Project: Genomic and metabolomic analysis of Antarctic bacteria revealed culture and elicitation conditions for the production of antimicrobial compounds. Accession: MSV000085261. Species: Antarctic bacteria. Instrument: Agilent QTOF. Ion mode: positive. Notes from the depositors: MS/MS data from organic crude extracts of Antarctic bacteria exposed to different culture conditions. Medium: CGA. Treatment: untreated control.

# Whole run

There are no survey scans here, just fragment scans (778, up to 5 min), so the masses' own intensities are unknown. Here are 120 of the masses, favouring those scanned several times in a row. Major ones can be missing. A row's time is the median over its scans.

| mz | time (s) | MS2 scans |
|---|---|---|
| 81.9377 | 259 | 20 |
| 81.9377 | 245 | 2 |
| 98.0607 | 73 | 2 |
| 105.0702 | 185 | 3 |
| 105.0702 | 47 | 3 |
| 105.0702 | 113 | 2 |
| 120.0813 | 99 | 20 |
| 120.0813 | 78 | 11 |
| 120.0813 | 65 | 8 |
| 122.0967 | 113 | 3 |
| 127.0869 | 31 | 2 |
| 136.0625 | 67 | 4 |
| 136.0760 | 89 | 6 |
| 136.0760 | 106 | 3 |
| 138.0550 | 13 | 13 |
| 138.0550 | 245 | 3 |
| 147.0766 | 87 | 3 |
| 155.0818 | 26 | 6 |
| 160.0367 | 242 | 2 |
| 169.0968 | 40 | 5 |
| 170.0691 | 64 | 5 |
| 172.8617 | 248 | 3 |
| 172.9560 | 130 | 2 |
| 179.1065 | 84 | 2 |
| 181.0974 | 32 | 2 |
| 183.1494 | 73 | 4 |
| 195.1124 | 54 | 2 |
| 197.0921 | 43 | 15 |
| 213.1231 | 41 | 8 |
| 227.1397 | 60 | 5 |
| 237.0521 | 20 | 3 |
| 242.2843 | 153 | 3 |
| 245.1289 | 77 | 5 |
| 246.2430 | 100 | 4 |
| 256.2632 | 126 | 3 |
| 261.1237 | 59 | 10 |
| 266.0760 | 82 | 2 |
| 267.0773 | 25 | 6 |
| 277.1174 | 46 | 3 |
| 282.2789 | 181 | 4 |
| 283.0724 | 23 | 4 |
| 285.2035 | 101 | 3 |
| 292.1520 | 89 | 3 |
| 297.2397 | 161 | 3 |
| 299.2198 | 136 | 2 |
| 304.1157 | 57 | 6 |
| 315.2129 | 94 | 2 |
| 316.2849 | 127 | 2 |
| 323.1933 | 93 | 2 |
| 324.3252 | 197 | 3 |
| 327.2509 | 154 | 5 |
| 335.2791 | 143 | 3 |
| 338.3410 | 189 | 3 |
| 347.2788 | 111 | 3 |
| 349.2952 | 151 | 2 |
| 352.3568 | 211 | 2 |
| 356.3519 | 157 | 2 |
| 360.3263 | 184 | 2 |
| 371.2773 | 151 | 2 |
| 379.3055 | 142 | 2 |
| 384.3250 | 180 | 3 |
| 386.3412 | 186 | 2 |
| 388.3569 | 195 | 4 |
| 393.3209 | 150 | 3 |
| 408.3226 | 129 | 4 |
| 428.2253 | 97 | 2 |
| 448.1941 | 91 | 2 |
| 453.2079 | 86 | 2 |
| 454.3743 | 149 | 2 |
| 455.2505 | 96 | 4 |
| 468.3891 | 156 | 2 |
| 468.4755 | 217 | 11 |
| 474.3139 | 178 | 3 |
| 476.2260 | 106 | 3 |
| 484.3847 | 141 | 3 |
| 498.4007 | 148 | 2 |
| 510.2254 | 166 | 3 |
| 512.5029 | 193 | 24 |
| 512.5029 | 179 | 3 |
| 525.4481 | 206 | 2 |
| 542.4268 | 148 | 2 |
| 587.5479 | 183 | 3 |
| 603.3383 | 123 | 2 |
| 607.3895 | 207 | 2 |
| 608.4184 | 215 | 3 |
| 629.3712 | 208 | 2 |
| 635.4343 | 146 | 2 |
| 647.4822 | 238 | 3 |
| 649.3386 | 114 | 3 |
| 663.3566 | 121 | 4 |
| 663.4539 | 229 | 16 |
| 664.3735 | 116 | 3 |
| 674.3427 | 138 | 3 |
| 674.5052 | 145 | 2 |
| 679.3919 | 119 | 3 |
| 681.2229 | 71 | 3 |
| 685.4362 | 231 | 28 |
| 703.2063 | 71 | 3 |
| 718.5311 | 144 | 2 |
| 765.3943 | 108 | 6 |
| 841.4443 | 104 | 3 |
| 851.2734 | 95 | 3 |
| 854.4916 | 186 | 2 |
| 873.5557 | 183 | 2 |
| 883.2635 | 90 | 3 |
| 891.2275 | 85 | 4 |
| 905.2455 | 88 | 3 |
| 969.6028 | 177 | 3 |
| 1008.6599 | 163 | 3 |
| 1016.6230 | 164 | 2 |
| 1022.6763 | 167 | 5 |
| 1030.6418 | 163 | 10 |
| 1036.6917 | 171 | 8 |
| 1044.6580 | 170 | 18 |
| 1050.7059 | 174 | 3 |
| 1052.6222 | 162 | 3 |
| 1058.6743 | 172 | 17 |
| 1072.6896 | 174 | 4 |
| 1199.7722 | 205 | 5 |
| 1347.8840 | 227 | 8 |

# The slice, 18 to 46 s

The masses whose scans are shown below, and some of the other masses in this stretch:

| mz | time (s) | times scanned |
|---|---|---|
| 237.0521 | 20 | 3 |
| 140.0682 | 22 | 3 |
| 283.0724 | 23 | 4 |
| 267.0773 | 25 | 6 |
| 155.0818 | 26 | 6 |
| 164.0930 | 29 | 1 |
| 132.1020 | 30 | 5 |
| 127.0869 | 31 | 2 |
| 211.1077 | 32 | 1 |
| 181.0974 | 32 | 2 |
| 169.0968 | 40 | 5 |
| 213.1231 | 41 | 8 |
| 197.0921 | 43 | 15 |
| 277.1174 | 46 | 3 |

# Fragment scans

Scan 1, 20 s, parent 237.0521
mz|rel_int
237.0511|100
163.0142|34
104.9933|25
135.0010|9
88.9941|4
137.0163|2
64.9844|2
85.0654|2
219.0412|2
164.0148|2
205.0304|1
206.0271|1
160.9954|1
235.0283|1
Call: Tentative formulas, best first: C10H9N2O5+ 0.11.

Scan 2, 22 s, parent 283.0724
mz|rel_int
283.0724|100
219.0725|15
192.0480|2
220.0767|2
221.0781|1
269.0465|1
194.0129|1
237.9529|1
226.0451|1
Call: Tentative formulas, best first: C12H15N2O4S+ 0.24.

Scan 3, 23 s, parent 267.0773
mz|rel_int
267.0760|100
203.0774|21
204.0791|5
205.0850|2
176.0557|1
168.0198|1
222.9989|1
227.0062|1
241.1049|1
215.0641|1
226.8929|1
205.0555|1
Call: Tentative composition C10H16N2NaO3S+. Confidence 0.70.
Fragment ions: m/z 267.0760 C10H16N2NaO3S+ precursor; m/z 203.0774 C9H12N2NaO2+ (CH4OS lost)
Candidates for C10H16N2O3S [M+Na]+, with the chance of each: Cyclo(L-Pro-OMet), C[S+]([O-])CCC1NC(=O)C2CCCN2C1=O 0.41; other 0.59

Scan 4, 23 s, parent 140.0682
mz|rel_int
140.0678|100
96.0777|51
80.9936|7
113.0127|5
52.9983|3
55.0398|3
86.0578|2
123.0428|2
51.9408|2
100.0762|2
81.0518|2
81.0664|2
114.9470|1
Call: Tentative composition C5H11NNaO2+. Confidence 0.84.
Fragment ions: m/z 140.0678 C5H11NNaO2+ precursor; m/z 96.0777 C4H11NNa+ (CO2 lost); m/z 80.9936 C2H2NaO2+ (C3H9N lost); m/z 52.9983 CH2NaO+ (C4H9NO lost)

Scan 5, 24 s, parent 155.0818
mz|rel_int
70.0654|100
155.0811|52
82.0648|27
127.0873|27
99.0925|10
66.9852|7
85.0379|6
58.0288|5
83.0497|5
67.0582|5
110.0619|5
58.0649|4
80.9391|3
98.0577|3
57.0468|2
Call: [M+H]+ of C7H10N2O2; probably Cyclo-prolylglycine, O=C1NCC(=O)N2CCCC12 or a near isomer. Confidence 0.90.
Fragment ions: m/z 155.0811 C7H11N2O2+ precursor; m/z 127.0873 C6H11N2O+ (CO lost); m/z 99.0925 C5H11N2+ (C2O2 lost); m/z 85.0379 C3H5N2O+ (C4H6O lost); m/z 83.0497 C5H7O+ (C2H4N2O lost); m/z 82.0648 C5H8N+ (C2H3NO2 lost); m/z 70.0654 C4H8N+ (C3H3NO2 lost); m/z 58.0288 C2H4NO+ (C5H7NO lost)

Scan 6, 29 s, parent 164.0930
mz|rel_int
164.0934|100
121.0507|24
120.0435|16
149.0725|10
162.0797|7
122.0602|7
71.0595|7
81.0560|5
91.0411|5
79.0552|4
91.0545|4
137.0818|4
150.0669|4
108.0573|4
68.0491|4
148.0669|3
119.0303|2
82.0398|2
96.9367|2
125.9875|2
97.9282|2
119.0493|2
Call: Tentatively 6-dimethylaminopurine, CN(C)c1ncnc2nc[nH]c12 (C7H9N5, [M+H]+). Confidence 0.58. Class: Imidazopyrimidines.
Fragment ions: m/z 164.0934 C7H10N5+ precursor; m/z 137.0818 C6H9N4+ (HCN lost); m/z 121.0507 C5H5N4+ (C2H5N lost); m/z 82.0398 C3H4N3+ (C4H6N2 lost); m/z 71.0595 C3H7N2+ (C4H3N3 lost); m/z 68.0491 C4H6N+ (C3H4N4 lost)
Candidates for C7H9N5 [M+H]+, with the chance of each: 6-dimethylaminopurine, CN(C)c1ncnc2nc[nH]c12 0.58; other 0.42

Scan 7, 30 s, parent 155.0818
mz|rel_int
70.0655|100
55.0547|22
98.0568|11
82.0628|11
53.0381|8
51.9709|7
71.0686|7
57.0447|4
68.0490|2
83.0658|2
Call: Tentatively Cyclo-prolylglycine, O=C1NCC(=O)N2CCCC12 or a related isomer (C7H10N2O2, [M+H]+). Confidence 0.66. Class: Carboxylic acids and derivatives.
Fragment ions: m/z 70.0655 C4H8N+ (C3H3NO2 lost); m/z 55.0547 C4H7+ (C3H4N2O2 lost); m/z 53.0381 C4H5+ (C3H6N2O2 lost)

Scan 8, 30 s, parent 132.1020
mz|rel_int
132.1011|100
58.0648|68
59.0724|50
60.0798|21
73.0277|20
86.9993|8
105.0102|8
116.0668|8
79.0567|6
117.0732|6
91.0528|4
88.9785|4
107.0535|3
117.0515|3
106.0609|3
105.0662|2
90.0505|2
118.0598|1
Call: [M+H]+ of C6H13NO2; probably Beta-alanine betaine, C[N+](C)(C)CCC(=O)[O-] or a near isomer. A better scan would help confirm this. Confidence 0.72.
Fragment ions: m/z 132.1011 C6H14NO2+ precursor; m/z 73.0277 C3H5O2+ (C3H9N lost); m/z 60.0798 C3H10N+ protonated trimethylamine; m/z 58.0648 C3H8N+ dimethyliminium

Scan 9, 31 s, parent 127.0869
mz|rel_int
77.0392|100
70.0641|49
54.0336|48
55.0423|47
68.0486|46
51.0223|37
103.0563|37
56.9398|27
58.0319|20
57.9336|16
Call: C6H11N2O+; most likely C6H10N2O as [M+H]+. No structure assigned. Confidence 0.84.
Fragment ions: m/z 70.0641 C4H8N+ (C2H3NO lost); m/z 68.0486 C4H6N+ (C2H5NO lost); m/z 54.0336 C3H4N+ (C3H7NO lost); m/z 51.0223 C4H3+ (C2H8N2O lost)

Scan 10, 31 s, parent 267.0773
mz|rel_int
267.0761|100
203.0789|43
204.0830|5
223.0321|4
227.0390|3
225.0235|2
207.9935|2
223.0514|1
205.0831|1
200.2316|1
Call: Tentative composition C10H16N2NaO3S+. A better scan would help confirm this. Confidence 0.69.
Fragment ions: m/z 267.0761 C10H16N2NaO3S+ precursor; m/z 203.0789 C9H12N2NaO2+ (CH4OS lost)
Candidates for C10H16N2O3S [M+Na]+, with the chance of each: Cyclo(L-Pro-OMet), C[S+]([O-])CCC1NC(=O)C2CCCN2C1=O 0.26; other 0.74

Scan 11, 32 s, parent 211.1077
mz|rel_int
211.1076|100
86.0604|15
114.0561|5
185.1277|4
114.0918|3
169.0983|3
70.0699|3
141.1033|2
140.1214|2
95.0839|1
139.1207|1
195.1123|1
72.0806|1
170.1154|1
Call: C10H15N2O3+; most likely C10H14N2O3 as [M+H]+. No structure assigned. A better scan would help confirm this. Confidence 0.74.
Fragment ions: m/z 211.1076 C10H15N2O3+ precursor; m/z 169.0983 C8H13N2O2+ (C2H2O lost); m/z 141.1033 C7H13N2O+ (C3H2O2 lost); m/z 114.0918 C6H12NO+ (C4H3NO2 lost); m/z 114.0561 C5H8NO2+ (C5H7NO lost); m/z 95.0839 C7H11+ (C3H4N2O3 lost); m/z 86.0604 C4H8NO+ (C6H7NO2 lost); m/z 72.0806 C4H10N+ (C6H5NO3 lost)
Candidates for C10H14N2O3 [M+H]+, with the chance of each: Cyclic-Pro-hyp, O=C1C2CC(O)CN2C(=O)C2CCCN12 0.28; Pelopurin A, O=C1C2CCCN2C(=O)C2(O)CCCN12 0.06; other 0.66

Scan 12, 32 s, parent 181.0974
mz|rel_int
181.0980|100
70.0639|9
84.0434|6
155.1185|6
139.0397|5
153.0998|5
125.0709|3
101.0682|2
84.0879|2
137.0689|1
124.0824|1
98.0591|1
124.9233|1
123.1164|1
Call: Tentative composition C9H13N2O2+.

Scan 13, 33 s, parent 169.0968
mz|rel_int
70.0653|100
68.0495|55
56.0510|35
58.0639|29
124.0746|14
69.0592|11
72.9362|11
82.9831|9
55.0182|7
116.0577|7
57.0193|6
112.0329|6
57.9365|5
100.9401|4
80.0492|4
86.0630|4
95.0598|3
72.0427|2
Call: C8H13N2O2+; most likely C8H12N2O2 as [M+H]+. No structure assigned. Confidence 0.79.
Fragment ions: m/z 124.0746 C7H10NO+ (CH3NO lost); m/z 80.0492 C5H6N+ (C3H7NO2 lost); m/z 70.0653 C4H8N+ (C4H5NO2 lost); m/z 68.0495 C4H6N+ (C4H7NO2 lost); m/z 58.0639 C3H8N+ (C5H5NO2 lost); m/z 55.0182 C3H3O+ (C5H10N2O lost)
Candidates for C8H12N2O2 [M+H]+, with the chance of each: Cyclo(-Ala-Pro), CC1N=C(O)C2CCCN2C1=O 0.09; 3-amino-1-prop-2-ynoxypiperidin-2-one, C#CCON1CCCC(N)C1=O 0.06; other 0.85

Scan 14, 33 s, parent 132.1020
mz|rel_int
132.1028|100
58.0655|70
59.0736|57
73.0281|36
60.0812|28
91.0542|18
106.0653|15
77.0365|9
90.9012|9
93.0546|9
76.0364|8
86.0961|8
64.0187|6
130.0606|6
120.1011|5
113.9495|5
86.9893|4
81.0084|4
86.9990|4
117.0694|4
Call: C6H14NO2+; most likely C6H13NO2 as [M+H]+. No structure assigned. Confidence 0.85.
Fragment ions: m/z 132.1028 C6H14NO2+ precursor; m/z 86.0961 C5H12N+ (CH2O2 lost); m/z 73.0281 C3H5O2+ (C3H9N lost); m/z 60.0812 C3H10N+ (C3H4O2 lost); m/z 58.0655 C3H8N+ (C3H6O2 lost)
Candidates for C6H13NO2 [M+H]+, with the chance of each: Beta-alanine betaine, C[N+](C)(C)CCC(=O)[O-] 0.53; other 0.47

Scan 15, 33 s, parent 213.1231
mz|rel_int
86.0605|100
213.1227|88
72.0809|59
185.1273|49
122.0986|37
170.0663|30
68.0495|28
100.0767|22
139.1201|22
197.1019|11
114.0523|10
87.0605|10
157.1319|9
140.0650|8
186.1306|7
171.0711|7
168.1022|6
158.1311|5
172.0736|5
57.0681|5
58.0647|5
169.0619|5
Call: C10H17N2O3+; most likely C10H16N2O3 as [M+H]+. No structure assigned. Confidence 0.98.
Fragment ions: m/z 213.1227 C10H17N2O3+ precursor; m/z 185.1273 C9H17N2O2+ (CO lost); m/z 169.0619 C7H9N2O3+ (C3H8 lost); m/z 168.1022 C9H14NO2+ (CH3NO lost); m/z 157.1319 C8H17N2O+ (C2O2 lost); m/z 100.0767 C5H10NO+ (C5H7NO2 lost); m/z 86.0605 C4H8NO+ (C6H9NO2 lost); m/z 72.0809 C4H10N+ (C6H7NO3 lost); m/z 68.0495 C4H6N+ (C6H11NO3 lost); m/z 58.0647 C3H8N+ (C7H9NO3 lost); m/z 57.0681 C4H9+ (C6H8N2O3 lost)
Candidates for C10H16N2O3 [M+H]+, with the chance of each: CC(C)C1NC(=O)C2CC(O)CN2C1=O 0.48; CC(C)C1NC(=O)C2C(O)CCN2C1=O 0.06; other 0.46

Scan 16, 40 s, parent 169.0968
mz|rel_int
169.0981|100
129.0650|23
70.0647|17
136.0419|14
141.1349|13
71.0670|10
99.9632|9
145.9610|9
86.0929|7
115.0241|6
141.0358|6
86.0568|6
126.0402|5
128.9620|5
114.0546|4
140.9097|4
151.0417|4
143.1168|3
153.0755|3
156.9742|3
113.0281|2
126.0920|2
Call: Tentative composition C8H13N2O2+.

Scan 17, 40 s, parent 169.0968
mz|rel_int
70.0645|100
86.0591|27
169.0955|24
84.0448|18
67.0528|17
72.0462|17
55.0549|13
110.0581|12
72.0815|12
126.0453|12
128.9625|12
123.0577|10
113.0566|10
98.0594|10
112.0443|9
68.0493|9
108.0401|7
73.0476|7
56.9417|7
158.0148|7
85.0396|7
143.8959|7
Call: C8H13N2O2+; most likely C8H12N2O2 as [M+H]+. No structure assigned. Confidence 0.82.
Fragment ions: m/z 169.0955 C8H13N2O2+ precursor; m/z 110.0581 C6H8NO+ (C2H5NO lost); m/z 98.0594 C5H8NO+ (C3H5NO lost); m/z 86.0591 C4H8NO+ (C4H5NO lost); m/z 85.0396 C3H5N2O+ (C5H8O lost); m/z 84.0448 C4H6NO+ (C4H7NO lost); m/z 72.0815 C4H10N+ (C4H3NO2 lost); m/z 70.0645 C4H8N+ (C4H5NO2 lost); m/z 68.0493 C4H6N+ (C4H7NO2 lost); m/z 67.0528 C5H7+ (C3H6N2O2 lost); m/z 55.0549 C4H7+ (C4H6N2O2 lost)
Candidates for C8H12N2O2 [M+H]+, with the chance of each: Cyclo(-Ala-Pro), CC1N=C(O)C2CCCN2C1=O 0.10; other 0.90

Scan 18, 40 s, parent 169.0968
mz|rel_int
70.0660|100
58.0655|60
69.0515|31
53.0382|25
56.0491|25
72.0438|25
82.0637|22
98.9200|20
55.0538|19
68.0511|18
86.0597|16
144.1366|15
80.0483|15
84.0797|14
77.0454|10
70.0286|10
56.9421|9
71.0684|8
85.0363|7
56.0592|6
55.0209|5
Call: C8H13N2O2+; most likely C8H12N2O2 as [M+H]+. No structure assigned. Confidence 0.90.
Fragment ions: m/z 86.0597 C4H8NO+ (C4H5NO lost); m/z 84.0797 C5H10N+ (C3H3NO2 lost); m/z 82.0637 C5H8N+ (C3H5NO2 lost); m/z 80.0483 C5H6N+ (C3H7NO2 lost); m/z 72.0438 C3H6NO+ (C5H7NO lost); m/z 70.0660 C4H8N+ (C4H5NO2 lost); m/z 70.0286 C3H4NO+ (C5H9NO lost); m/z 58.0655 C3H8N+ (C5H5NO2 lost); m/z 56.0491 C3H6N+ (C5H7NO2 lost); m/z 55.0538 C4H7+ (C4H6N2O2 lost); m/z 53.0382 C4H5+ (C4H8N2O2 lost)

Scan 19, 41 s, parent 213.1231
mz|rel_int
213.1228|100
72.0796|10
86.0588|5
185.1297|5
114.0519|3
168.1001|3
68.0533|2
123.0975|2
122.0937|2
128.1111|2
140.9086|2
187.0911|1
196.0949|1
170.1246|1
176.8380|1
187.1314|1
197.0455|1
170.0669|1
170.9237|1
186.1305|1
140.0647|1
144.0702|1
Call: C10H17N2O3+; most likely C10H16N2O3 as [M+H]+. No structure assigned. Confidence 0.75.
Fragment ions: m/z 213.1228 C10H17N2O3+ precursor; m/z 196.0949 C10H14NO3+ (NH3 lost); m/z 185.1297 C9H17N2O2+ (CO lost); m/z 168.1001 C9H14NO2+ (CH3NO lost); m/z 86.0588 C4H8NO+ (C6H9NO2 lost); m/z 72.0796 C4H10N+ (C6H7NO3 lost)
Candidates for C10H16N2O3 [M+H]+, with the chance of each: 2-[(2-amino-3-methylbutanoyl)amino]pent-4-ynoic acid, C#CCC(NC(=O)C(N)C(C)C)C(=O)O 0.14; CC(C)C1NC(=O)C2CC(O)CN2C1=O 0.12; staphyloamide B, CC(C)C1NC(=O)C2(O)CCCN2C1=O 0.05; other 0.69

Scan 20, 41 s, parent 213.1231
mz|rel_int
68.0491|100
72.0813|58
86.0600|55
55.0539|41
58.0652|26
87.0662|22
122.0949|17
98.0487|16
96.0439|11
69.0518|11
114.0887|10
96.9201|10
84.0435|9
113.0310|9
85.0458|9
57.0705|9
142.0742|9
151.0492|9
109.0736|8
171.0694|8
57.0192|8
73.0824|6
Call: C10H17N2O3+; most likely C10H16N2O3 as [M+H]+. No structure assigned. Confidence 0.95.
Fragment ions: m/z 151.0492 C7H7N2O2+; m/z 122.0949 C8H12N+ (C2H5NO3 lost); m/z 96.0439 C5H6NO+ (C5H11NO2 lost); m/z 86.0600 C4H8NO+ (C6H9NO2 lost); m/z 84.0435 C4H6NO+ (C6H11NO2 lost); m/z 72.0813 C4H10N+ (C6H7NO3 lost); m/z 68.0491 C4H6N+ (C6H11NO3 lost); m/z 58.0652 C3H8N+ (C7H9NO3 lost); m/z 57.0705 C4H9+ (C6H8N2O3 lost); m/z 55.0539 C4H7+ (C6H10N2O3 lost)
Candidates for C10H16N2O3 [M+H]+, with the chance of each: CC(C)C1NC(=O)C2CC(O)CN2C1=O 0.49; CC(C)C1NC(=O)C2C(O)CCN2C1=O 0.10; other 0.41

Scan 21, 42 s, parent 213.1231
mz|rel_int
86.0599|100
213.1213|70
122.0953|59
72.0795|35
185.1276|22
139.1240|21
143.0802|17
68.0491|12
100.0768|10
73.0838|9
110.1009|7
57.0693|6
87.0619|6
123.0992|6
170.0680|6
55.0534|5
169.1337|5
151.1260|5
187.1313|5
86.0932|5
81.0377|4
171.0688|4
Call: C10H17N2O3+; most likely C10H16N2O3 as [M+H]+. No structure assigned. Confidence 0.96.
Fragment ions: m/z 213.1213 C10H17N2O3+ precursor; m/z 185.1276 C9H17N2O2+ (CO lost); m/z 169.1337 C9H17N2O+ (CO2 lost); m/z 143.0802 C6H11N2O2+ (C4H6O lost); m/z 139.1240 C8H15N2+ (C2H2O3 lost); m/z 122.0953 C8H12N+ (C2H5NO3 lost); m/z 100.0768 C5H10NO+ (C5H7NO2 lost); m/z 86.0599 C4H8NO+ (C6H9NO2 lost); m/z 72.0795 C4H10N+ (C6H7NO3 lost); m/z 68.0491 C4H6N+ (C6H11NO3 lost); m/z 57.0693 C4H9+ (C6H8N2O3 lost); m/z 55.0534 C4H7+ (C6H10N2O3 lost)
Candidates for C10H16N2O3 [M+H]+, with the chance of each: CC(C)C1NC(=O)C2CC(O)CN2C1=O 0.48; CC(C)C1NC(=O)C2C(O)CCN2C1=O 0.06; other 0.46

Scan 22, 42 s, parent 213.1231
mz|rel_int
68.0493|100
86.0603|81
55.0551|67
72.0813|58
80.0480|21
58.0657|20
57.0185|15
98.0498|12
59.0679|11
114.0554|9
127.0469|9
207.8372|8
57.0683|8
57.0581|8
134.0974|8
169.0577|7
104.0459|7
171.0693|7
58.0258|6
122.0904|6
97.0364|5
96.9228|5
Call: C10H17N2O3+; most likely C10H16N2O3 as [M+H]+. No structure assigned. Confidence 0.96.
Fragment ions: m/z 134.0974 C9H12N+ (CH5NO3 lost); m/z 114.0554 C5H8NO2+ (C5H9NO lost); m/z 86.0603 C4H8NO+ (C6H9NO2 lost); m/z 80.0480 C5H6N+ (C5H11NO3 lost); m/z 72.0813 C4H10N+ (C6H7NO3 lost); m/z 68.0493 C4H6N+ (C6H11NO3 lost); m/z 58.0657 C3H8N+ (C7H9NO3 lost); m/z 57.0683 C4H9+ (C6H8N2O3 lost); m/z 55.0551 C4H7+ (C6H10N2O3 lost)
Candidates for C10H16N2O3 [M+H]+, with the chance of each: CC(C)C1NC(=O)C2CC(O)CN2C1=O 0.49; CC(C)C1NC(=O)C2C(O)CCN2C1=O 0.10; other 0.41

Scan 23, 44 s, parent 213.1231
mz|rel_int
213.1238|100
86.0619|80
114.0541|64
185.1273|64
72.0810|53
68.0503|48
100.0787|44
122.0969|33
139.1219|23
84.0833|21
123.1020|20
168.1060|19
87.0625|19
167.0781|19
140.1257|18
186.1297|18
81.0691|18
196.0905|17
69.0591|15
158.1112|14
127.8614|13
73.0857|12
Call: Tentative composition C10H17N2O3+. A better scan would help confirm this.

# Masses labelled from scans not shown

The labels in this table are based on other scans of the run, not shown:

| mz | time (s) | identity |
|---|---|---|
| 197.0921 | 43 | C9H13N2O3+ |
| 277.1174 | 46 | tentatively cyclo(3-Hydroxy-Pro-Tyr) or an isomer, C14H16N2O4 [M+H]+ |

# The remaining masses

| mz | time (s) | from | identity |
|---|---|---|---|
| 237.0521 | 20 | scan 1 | not assigned |
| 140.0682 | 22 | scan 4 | tentatively C5H11NNaO2+ |
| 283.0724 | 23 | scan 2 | not assigned |
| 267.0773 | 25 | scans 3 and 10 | tentatively C10H16N2NaO3S+ |
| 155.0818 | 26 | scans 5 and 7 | likely Cyclo-prolylglycine or an isomer, C7H10N2O2 [M+H]+ |
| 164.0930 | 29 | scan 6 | tentatively 6-dimethylaminopurine, C7H9N5 [M+H]+ |
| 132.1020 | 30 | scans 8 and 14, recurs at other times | likely Beta-alanine betaine or an isomer, C6H13NO2 [M+H]+ (perhaps background, or a peak's tail) |
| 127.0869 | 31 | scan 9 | probably C6H10N2O [M+H]+ |
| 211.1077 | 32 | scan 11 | probably C10H14N2O3 [M+H]+ |
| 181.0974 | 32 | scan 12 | tentatively C9H13N2O2+ |
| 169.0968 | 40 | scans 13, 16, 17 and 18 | probably C8H12N2O2 [M+H]+ |
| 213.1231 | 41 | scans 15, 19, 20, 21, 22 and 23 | probably C10H16N2O3 [M+H]+ |